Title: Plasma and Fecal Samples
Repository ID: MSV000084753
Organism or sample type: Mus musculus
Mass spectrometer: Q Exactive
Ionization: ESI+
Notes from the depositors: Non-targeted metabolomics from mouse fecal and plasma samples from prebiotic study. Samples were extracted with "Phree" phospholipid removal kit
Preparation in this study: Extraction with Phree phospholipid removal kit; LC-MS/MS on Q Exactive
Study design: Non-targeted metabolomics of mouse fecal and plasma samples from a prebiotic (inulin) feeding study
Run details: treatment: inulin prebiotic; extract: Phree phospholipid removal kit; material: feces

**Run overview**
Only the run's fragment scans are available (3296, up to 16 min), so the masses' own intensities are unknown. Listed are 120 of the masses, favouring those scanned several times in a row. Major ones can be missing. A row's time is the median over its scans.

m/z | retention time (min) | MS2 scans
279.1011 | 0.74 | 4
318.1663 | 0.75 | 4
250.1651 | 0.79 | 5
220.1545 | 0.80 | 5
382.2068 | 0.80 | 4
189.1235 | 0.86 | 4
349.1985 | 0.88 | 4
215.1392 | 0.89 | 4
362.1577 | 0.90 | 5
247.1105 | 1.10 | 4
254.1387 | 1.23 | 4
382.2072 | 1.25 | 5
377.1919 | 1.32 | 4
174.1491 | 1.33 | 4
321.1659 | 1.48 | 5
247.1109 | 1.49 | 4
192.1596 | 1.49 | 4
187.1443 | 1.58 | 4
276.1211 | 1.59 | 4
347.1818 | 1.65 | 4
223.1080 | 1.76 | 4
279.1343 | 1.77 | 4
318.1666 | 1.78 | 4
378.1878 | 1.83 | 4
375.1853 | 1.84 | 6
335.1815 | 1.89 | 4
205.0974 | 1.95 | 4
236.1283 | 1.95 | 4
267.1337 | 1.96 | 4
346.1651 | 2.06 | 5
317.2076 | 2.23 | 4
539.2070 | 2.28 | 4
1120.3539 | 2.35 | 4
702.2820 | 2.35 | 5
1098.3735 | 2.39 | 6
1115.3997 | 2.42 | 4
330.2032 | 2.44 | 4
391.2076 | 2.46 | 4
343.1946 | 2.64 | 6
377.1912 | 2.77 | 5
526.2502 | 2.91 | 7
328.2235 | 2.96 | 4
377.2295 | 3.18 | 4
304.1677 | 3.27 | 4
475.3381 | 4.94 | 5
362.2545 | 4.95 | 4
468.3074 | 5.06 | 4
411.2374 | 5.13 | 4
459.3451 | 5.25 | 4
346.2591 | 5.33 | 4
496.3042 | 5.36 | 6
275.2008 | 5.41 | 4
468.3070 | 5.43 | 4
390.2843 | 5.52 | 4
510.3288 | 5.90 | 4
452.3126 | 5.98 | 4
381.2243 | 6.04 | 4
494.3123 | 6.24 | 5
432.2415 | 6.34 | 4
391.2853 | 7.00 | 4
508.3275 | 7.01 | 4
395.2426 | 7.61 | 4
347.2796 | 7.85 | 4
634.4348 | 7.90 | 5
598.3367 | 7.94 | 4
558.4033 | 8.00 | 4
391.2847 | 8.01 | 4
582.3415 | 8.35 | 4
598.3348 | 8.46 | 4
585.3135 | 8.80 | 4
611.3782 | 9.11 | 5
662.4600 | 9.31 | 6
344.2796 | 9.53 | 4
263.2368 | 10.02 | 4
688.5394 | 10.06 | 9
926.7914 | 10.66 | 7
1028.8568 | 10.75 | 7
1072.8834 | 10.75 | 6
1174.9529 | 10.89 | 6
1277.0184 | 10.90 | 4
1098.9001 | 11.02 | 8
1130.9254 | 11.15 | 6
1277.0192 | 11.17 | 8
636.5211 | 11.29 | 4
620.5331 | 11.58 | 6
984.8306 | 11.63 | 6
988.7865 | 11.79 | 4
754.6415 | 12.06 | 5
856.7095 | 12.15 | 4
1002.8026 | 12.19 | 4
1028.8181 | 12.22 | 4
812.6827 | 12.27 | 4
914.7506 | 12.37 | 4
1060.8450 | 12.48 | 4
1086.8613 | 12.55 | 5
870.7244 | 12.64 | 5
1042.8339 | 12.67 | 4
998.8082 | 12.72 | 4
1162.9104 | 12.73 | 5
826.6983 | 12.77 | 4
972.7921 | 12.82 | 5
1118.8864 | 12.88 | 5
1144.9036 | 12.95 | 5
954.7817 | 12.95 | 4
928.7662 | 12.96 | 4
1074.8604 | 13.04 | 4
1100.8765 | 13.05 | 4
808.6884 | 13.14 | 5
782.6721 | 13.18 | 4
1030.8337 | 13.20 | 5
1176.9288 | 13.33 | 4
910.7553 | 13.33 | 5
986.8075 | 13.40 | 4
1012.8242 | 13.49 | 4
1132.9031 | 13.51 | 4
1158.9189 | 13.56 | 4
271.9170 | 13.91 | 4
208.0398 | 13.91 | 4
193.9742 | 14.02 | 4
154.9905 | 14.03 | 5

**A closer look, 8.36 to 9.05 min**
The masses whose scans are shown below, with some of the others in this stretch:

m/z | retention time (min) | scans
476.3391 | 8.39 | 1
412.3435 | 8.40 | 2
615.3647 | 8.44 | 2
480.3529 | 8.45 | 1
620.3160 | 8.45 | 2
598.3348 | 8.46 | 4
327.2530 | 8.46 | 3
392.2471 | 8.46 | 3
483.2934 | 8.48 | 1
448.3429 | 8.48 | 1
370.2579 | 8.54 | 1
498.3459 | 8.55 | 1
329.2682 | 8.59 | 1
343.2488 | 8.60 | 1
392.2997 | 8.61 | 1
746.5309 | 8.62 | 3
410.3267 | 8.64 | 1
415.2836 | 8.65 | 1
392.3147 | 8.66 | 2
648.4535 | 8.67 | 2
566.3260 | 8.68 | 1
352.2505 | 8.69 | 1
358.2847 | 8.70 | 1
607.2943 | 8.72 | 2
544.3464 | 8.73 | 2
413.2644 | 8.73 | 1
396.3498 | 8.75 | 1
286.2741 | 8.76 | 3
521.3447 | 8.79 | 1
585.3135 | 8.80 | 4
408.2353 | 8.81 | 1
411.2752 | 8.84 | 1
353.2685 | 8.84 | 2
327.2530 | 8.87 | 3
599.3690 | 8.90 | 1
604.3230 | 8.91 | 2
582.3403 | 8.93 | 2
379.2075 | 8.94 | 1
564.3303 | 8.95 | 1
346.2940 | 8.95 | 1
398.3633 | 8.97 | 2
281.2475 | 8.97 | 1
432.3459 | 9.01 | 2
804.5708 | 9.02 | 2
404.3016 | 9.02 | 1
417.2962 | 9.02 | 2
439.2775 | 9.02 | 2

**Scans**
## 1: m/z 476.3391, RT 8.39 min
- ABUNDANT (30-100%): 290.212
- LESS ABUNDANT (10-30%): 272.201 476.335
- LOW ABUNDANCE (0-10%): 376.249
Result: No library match. Formula candidates: C28H46NO5+, score 0.41.

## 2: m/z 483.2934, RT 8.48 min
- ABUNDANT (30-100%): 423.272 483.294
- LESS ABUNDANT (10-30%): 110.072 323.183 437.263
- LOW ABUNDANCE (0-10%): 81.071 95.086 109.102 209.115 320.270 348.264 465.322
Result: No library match. No formula scored well. Precursor loses C2H4O2 to 423.272. Low-mass fragments fit 95.086 C7H11+, 81.071 C6H9+.

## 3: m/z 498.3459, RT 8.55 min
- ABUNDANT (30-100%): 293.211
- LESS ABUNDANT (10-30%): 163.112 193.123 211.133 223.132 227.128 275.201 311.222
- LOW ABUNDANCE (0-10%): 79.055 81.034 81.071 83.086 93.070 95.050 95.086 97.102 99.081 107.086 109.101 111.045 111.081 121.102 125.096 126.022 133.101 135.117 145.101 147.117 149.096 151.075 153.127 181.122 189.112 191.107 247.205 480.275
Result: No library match. No formula scored well. Low-mass fragments fit 145.101 C11H13+, 135.117 C10H15+, 125.096 C8H13O+, 121.102 C9H13+, 111.045 C6H7O2+, 109.101 C8H13+, 107.086 C8H11+, 95.086 C7H11+, 95.050 C6H7O+, 93.070 C7H9+, 83.086 C6H11+, 81.071 C6H9+.

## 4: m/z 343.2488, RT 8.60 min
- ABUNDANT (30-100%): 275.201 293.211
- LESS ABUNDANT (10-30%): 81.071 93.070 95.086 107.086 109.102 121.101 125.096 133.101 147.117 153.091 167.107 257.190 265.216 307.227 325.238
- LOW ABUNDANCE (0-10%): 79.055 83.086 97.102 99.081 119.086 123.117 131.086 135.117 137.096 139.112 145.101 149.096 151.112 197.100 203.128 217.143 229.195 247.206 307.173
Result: Ion C19H35O5+, likely [M+H]+ of C19H34O5; structure open. Estimated probability 0.89.
Structure candidates for C19H34O5 [M+H]+, most likely first: 13-Hydroxy-9-methoxy-10-oxo-11-octadecenoic acid, CCCCCC(O)C=CC(=O)C(CCCCCCCC(=O)O)OC 0.09; something else 0.91
Assigned peaks: 325.238 C19H33O4+ loss of H2O; 307.227 C19H31O3+ loss of 2 H2O; 293.211 C18H29O3+; 275.201 C18H27O2+; 265.216 C17H29O2+ loss of C2H6O3; 257.190 C18H25O+; 247.206 C17H27O+; 229.195 C17H25+; 217.143 C11H21O4+; 203.128 C10H19O4+; 167.107 C10H15O2+; 153.091 C9H13O2+; 151.112 C10H15O+; 149.096 C10H13O+; 147.117 C11H15+; 145.101 C11H13+; 139.112 C9H15O+; 137.096 C9H13O+; 135.117 C10H15+; 133.101 C10H13+; 131.086 C10H11+; 125.096 C8H13O+; 123.117 C9H15+; 121.101 C9H13+; 119.086 C9H11+; 109.102 C8H13+; 107.086 C8H11+; 99.081 C6H11O+; 97.102 C7H13+; 95.086 C7H11+; 93.070 C7H9+; 83.086 C6H11+; 81.071 C6H9+; 79.055 C6H7+

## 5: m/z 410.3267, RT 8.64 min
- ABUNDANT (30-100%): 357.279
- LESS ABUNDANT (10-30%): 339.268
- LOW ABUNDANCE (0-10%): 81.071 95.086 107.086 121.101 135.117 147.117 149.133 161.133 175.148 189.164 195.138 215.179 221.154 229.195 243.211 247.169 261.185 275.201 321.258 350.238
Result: [M+NH4]+ of C24H40O4: ChenoDeoxyCholic acid, CC(CCC(=O)O)C1CCC2C3C(O)CC4CC(O)CCC4(C)C3CCC12C, or an isomer much like it. Estimated probability 0.92. Likely class: Steroids and steroid derivatives.
Assigned peaks: 357.279 C24H37O2+ loss of 2 H2O + NH3; 339.268 C24H35O+; 321.258 C24H33+; 221.154 C14H21O2+; 215.179 C16H23+; 195.138 C12H19O2+; 189.164 C14H21+; 175.148 C13H19+; 161.133 C12H17+; 149.133 C11H17+; 147.117 C11H15+; 135.117 C10H15+; 121.101 C9H13+; 107.086 C8H11+; 95.086 C7H11+

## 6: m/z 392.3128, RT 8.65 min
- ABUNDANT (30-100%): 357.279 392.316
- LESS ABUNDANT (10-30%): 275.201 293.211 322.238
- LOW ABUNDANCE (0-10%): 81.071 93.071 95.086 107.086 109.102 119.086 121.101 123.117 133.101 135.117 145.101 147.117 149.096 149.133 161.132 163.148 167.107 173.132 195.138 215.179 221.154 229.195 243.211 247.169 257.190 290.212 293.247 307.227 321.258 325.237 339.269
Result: Best ion formula, uncertain: C24H42NO3+. Estimated probability 0.80.
Assigned peaks: 392.316 C24H42NO3+ (precursor); 357.279 C24H37O2+ loss of H2O + NH3; 339.269 C24H35O+ loss of 2 H2O + NH3; 322.238 C19H32NO3+ loss of C5H10; 321.258 C24H33+; 307.227 C19H31O3+ loss of C5H11N; 293.247 C19H33O2+ loss of C5H9NO; 293.211 C18H29O3+ loss of C6H13N; 290.212 C18H28NO2+; 275.201 C18H27O2+; 247.169 C16H23O2+; 243.211 C18H27+; 229.195 C17H25+; 221.154 C14H21O2+; 215.179 C16H23+; 195.138 C12H19O2+; 173.132 C13H17+; 167.107 C10H15O2+; 163.148 C12H19+; 161.132 C12H17+; 149.133 C11H17+; 149.096 C10H13O+; 147.117 C11H15+; 145.101 C11H13+; 135.117 C10H15+; 133.101 C10H13+; 123.117 C9H15+; 121.101 C9H13+; 119.086 C9H11+; 109.102 C8H13+; 107.086 C8H11+; 95.086 C7H11+; 93.071 C7H9+; 81.071 C6H9+

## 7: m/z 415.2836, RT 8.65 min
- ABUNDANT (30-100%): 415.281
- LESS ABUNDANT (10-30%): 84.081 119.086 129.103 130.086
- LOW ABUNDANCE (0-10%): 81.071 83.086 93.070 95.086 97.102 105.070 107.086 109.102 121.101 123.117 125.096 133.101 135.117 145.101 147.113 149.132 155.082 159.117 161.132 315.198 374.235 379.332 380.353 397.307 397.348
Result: Appears at about the same time as scan 5, and the two masses fit one molecule, C24H40O4, as [M+NH4]+ there and [M+Na]+ here. Without that clue: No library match. No formula scored well. Low-mass fragments fit 159.117 C12H15+, 147.113 C6H15N2O2+, 145.101 C11H13+, 133.101 C10H13+, 129.103 C6H13N2O+, 123.117 C9H15+, 121.101 C9H13+, 119.086 C9H11+, 109.102 C8H13+, 107.086 C8H11+, 105.070 C8H9+, 97.102 C7H13+, 95.086 C7H11+, 93.070 C7H9+, 84.081 C5H10N+, 81.071 C6H9+.

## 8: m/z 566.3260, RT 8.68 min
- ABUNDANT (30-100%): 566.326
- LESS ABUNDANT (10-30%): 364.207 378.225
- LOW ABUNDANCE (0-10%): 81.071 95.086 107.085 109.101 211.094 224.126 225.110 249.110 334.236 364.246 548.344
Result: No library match. No formula scored well. Low-mass fragments fit 109.101 C8H13+, 95.086 C7H11+, 81.071 C6H9+.

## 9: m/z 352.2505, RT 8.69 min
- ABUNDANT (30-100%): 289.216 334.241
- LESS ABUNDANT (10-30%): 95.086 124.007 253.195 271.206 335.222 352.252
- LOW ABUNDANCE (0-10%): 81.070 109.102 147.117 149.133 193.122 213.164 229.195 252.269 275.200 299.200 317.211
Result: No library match. No formula scored well. Precursor loses H2O to 334.241. Low-mass fragments fit 147.117 C11H15+, 109.102 C8H13+, 95.086 C7H11+, 81.070 C6H9+.

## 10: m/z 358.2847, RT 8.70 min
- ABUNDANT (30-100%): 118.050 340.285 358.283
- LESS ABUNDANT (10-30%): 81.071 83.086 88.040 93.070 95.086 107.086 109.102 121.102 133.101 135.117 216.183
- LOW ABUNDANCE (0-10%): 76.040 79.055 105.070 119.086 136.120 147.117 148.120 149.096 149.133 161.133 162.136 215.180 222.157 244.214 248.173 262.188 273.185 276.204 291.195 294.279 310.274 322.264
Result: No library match. No formula scored well. Precursor loses 2 H2O to 322.264. Low-mass fragments fit 161.133 C12H17+, 149.133 C11H17+, 147.117 C11H15+, 135.117 C10H15+, 133.101 C10H13+, 121.102 C9H13+, 119.086 C9H11+, 118.050 C4H8NO3+, 109.102 C8H13+, 107.086 C8H11+, 105.070 C8H9+, 95.086 C7H11+, 93.070 C7H9+, 88.040 C3H6NO2+, 83.086 C6H11+, 81.071 C6H9+, 79.055 C6H7+, 76.040 C2H6NO2+.

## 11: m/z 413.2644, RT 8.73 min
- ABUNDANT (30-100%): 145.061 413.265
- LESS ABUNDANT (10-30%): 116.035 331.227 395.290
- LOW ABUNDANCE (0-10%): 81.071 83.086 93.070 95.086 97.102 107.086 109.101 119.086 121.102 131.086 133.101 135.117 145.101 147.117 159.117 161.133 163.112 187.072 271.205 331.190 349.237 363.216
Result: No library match. Formula candidates: C21H37N2O6+, score 0.56. Top candidate: [M+H]+ of C21H36N2O6. Assuming C21H37N2O6+: assigned product ions: 331.190 C20H27O4+, 271.205 C19H27O+, 187.072 C7H11N2O4+, 163.112 C11H15O+, 161.133 C12H17+, 159.117 C12H15+, 147.117 C11H15+, 145.101 C11H13+, 145.061 C5H9N2O3+, 135.117 C10H15+, 133.101 C10H13+, 131.086 C10H11+, 121.102 C9H13+, 119.086 C9H11+, 116.035 C4H6NO3+, 109.101 C8H13+, 107.086 C8H11+, 97.102 C7H13+, 95.086 C7H11+, 93.070 C7H9+, 83.086 C6H11+, 81.071 C6H9+.

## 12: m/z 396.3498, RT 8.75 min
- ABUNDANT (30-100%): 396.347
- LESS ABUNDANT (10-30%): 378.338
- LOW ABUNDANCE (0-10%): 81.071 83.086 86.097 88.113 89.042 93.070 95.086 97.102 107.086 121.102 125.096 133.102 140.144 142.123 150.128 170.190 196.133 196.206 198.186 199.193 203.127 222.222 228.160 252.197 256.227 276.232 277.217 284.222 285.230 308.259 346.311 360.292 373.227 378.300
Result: Best ion formula, uncertain: C24H46NO3+. Estimated probability 0.79.
Assigned peaks: 396.347 C24H46NO3+ (precursor); 378.338 C24H44NO2+ loss of H2O; 346.311 C23H40NO+; 308.259 C19H34NO2+ loss of C5H12O; 284.222 C16H30NO3+; 256.227 C15H30NO2+; 252.197 C15H26NO2+; 228.160 C12H22NO3+; 222.222 C15H28N+; 198.186 C12H24NO+; 196.206 C13H26N+; 196.133 C11H18NO2+; 170.190 C11H24N+; 150.128 C10H16N+; 142.123 C8H16NO+; 140.144 C9H18N+; 133.102 C10H13+; 125.096 C8H13O+; 121.102 C9H13+; 107.086 C8H11+; 97.102 C7H13+; 95.086 C7H11+; 93.070 C7H9+; 88.113 C5H14N+; 86.097 C5H12N+; 83.086 C6H11+; 81.071 C6H9+

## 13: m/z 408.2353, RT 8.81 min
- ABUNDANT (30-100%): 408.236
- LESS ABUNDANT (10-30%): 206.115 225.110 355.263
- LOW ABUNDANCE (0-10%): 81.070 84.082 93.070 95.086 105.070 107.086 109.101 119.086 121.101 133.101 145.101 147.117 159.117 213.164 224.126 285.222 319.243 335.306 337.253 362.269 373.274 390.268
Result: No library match. No formula scored well. Low-mass fragments fit 159.117 C12H15+, 147.117 C11H15+, 145.101 C11H13+, 133.101 C10H13+, 121.101 C9H13+, 119.086 C9H11+, 109.101 C8H13+, 107.086 C8H11+, 105.070 C8H9+, 95.086 C7H11+, 93.070 C7H9+, 84.082 C5H10N+, 81.070 C6H9+.

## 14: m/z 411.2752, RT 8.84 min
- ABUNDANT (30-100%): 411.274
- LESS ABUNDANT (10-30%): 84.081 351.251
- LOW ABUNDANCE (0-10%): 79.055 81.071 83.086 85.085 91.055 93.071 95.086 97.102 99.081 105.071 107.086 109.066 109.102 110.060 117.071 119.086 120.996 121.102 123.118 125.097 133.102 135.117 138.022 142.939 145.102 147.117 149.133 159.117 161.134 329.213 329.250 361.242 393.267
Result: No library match. No formula scored well. Low-mass fragments fit 161.134 C12H17+, 159.117 C12H15+, 149.133 C11H17+, 147.117 C11H15+, 145.102 C11H13+, 135.117 C10H15+, 133.102 C10H13+, 125.097 C8H13O+, 123.118 C9H15+, 121.102 C9H13+, 119.086 C9H11+, 117.071 C9H9+, 110.060 C6H8NO+, 109.102 C8H13+, 109.066 C7H9O+, 107.086 C8H11+, 105.071 C8H9+, 99.081 C6H11O+, 97.102 C7H13+, 95.086 C7H11+, 93.071 C7H9+, 91.055 C7H7+, 84.081 C5H10N+, 83.086 C6H11+, 81.071 C6H9+, 79.055 C6H7+.

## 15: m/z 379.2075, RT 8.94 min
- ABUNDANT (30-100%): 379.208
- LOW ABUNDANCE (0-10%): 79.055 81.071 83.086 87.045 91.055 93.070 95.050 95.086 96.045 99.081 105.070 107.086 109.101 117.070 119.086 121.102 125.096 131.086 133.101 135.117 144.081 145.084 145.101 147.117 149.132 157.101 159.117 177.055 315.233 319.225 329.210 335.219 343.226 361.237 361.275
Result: Best ion formula, uncertain: C19H32NaO6+. Another ion of the same compound would help confirm this. Estimated probability 0.56.
Assigned peaks: 379.208 C19H32NaO6+ (precursor); 335.219 C18H32NaO4+ loss of CO2; 177.055 C10H9O3+; 159.117 C12H15+; 157.101 C12H13+; 149.132 C11H17+; 147.117 C11H15+; 145.101 C11H13+; 135.117 C10H15+; 133.101 C10H13+; 131.086 C10H11+; 125.096 C8H13O+; 121.102 C9H13+; 119.086 C9H11+; 117.070 C9H9+; 109.101 C8H13+; 107.086 C8H11+; 105.070 C8H9+; 99.081 C6H11O+; 95.086 C7H11+; 95.050 C6H7O+; 93.070 C7H9+; 91.055 C7H7+; 87.045 C4H7O2+; 83.086 C6H11+; 81.071 C6H9+; 79.055 C6H7+

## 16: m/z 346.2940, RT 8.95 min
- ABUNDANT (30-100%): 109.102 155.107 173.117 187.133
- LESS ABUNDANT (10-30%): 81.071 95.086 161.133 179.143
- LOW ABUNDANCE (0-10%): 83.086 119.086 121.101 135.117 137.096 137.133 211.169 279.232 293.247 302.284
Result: A weak lead: FA 19:1;O2, C19H36O4, [M+NH4]+. Estimated probability 0.56.
Assigned peaks: 293.247 C19H33O2+ loss of 2 H2O + NH3; 279.232 C18H31O2+; 187.133 C10H19O3+; 179.143 C12H19O+; 173.117 C9H17O3+; 161.133 C12H17+; 155.107 C9H15O2+; 137.133 C10H17+; 137.096 C9H13O+; 135.117 C10H15+; 121.101 C9H13+; 119.086 C9H11+; 109.102 C8H13+; 95.086 C7H11+; 83.086 C6H11+; 81.071 C6H9+

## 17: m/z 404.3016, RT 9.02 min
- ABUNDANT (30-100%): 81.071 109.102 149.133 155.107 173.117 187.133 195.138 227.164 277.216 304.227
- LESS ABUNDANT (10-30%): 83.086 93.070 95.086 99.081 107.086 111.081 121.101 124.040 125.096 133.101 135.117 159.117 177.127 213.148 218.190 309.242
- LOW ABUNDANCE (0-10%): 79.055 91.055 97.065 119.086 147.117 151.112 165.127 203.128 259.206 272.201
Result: Best ion formula, uncertain: C21H42NO6+. Another ion of the same compound would help confirm this. Estimated probability 0.68.
Assigned peaks: 309.242 C19H33O3+; 304.227 C19H30NO2+; 277.216 C18H29O2+; 272.201 C18H26NO+; 259.206 C18H27O+; 227.164 C13H23O3+; 218.190 C15H24N+; 213.148 C12H21O3+; 203.128 C10H19O4+; 195.138 C12H19O2+; 187.133 C10H19O3+; 177.127 C12H17O+; 173.117 C9H17O3+; 165.127 C11H17O+; 159.117 C12H15+; 155.107 C9H15O2+; 151.112 C10H15O+; 149.133 C11H17+; 147.117 C11H15+; 135.117 C10H15+; 133.101 C10H13+; 125.096 C8H13O+; 124.040 C6H6NO2+; 121.101 C9H13+; 119.086 C9H11+; 111.081 C7H11O+; 109.102 C8H13+; 107.086 C8H11+; 99.081 C6H11O+; 97.065 C6H9O+; 95.086 C7H11+; 93.070 C7H9+; 91.055 C7H7+; 83.086 C6H11+; 81.071 C6H9+; 79.055 C6H7+

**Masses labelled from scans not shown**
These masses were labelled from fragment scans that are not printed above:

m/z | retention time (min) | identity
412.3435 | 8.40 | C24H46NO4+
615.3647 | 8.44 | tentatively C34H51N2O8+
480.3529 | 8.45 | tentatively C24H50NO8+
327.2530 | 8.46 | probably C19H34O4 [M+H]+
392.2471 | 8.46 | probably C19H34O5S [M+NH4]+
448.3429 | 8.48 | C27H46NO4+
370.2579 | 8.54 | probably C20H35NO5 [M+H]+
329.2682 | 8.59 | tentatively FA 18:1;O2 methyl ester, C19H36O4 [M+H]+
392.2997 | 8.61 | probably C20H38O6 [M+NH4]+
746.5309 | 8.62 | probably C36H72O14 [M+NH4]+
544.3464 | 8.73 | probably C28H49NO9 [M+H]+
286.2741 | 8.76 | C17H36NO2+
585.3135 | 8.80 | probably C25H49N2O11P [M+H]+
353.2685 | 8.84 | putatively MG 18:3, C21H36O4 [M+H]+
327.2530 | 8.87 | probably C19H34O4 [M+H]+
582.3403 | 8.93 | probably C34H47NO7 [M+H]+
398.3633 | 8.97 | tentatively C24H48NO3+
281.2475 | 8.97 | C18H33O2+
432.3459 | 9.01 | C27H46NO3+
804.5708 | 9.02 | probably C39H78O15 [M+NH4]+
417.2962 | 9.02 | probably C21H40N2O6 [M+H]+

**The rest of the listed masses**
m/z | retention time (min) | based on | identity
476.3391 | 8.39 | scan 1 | unassigned
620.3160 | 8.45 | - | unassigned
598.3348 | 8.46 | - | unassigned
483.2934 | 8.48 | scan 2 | unassigned
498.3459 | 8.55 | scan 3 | unassigned
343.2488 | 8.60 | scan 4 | probably C19H34O5 [M+H]+
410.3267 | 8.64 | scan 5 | ChenoDeoxyCholic acid or an isomer, C24H40O4 [M+NH4]+
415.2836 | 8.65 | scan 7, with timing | probably [M+Na]+ of the molecule that gives 410.3267 (ChenoDeoxyCholic acid or an isomer)
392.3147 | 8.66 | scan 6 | tentatively C24H42NO3+
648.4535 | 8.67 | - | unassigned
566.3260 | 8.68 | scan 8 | unassigned
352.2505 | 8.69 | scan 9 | unassigned
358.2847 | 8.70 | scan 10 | unassigned
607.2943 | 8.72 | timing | probably [M+Na]+ of the molecule that gives 585.3135 (C25H49N2O11P)
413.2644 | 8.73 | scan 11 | unassigned
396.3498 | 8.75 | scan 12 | tentatively C24H46NO3+
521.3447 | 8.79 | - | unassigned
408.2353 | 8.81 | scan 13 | unassigned
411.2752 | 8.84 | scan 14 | unassigned
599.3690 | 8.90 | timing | probably [M+NH4]+ of the molecule that gives 582.3403 (C34H47NO7)
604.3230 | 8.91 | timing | probably [M+Na]+ of the molecule that gives 582.3403 (C34H47NO7)
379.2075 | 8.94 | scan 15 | tentatively C19H32NaO6+
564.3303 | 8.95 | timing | probably [M+H-H2O]+ of the molecule that gives 582.3403 (C34H47NO7)
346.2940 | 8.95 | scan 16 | tentatively FA 19:1;O2, C19H36O4 [M+NH4]+
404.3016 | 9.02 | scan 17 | tentatively C21H42NO6+
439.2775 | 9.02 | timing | probably [M+Na]+ of the molecule that gives 417.2962 (C21H40N2O6)

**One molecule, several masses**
- At 8.64 min, 2 masses probably come from one molecule, ChenoDeoxyCholic acid or an isomer (C24H40O4): 410.3267 [M+NH4]+ and 415.2836 [M+Na]+.
- At 8.80 min, 2 masses probably come from one molecule, C25H49N2O11P: 585.3135 [M+H]+ and 607.2943 [M+Na]+.
- At 8.93 min, 4 masses probably come from one molecule, C34H47NO7: 582.3403 [M+H]+, 604.3230 [M+Na]+, 599.3690 [M+NH4]+ and 564.3303 [M+H-H2O]+.
- At 9.02 min, 2 masses probably come from one molecule, C21H40N2O6: 417.2962 [M+H]+ and 439.2775 [M+Na]+.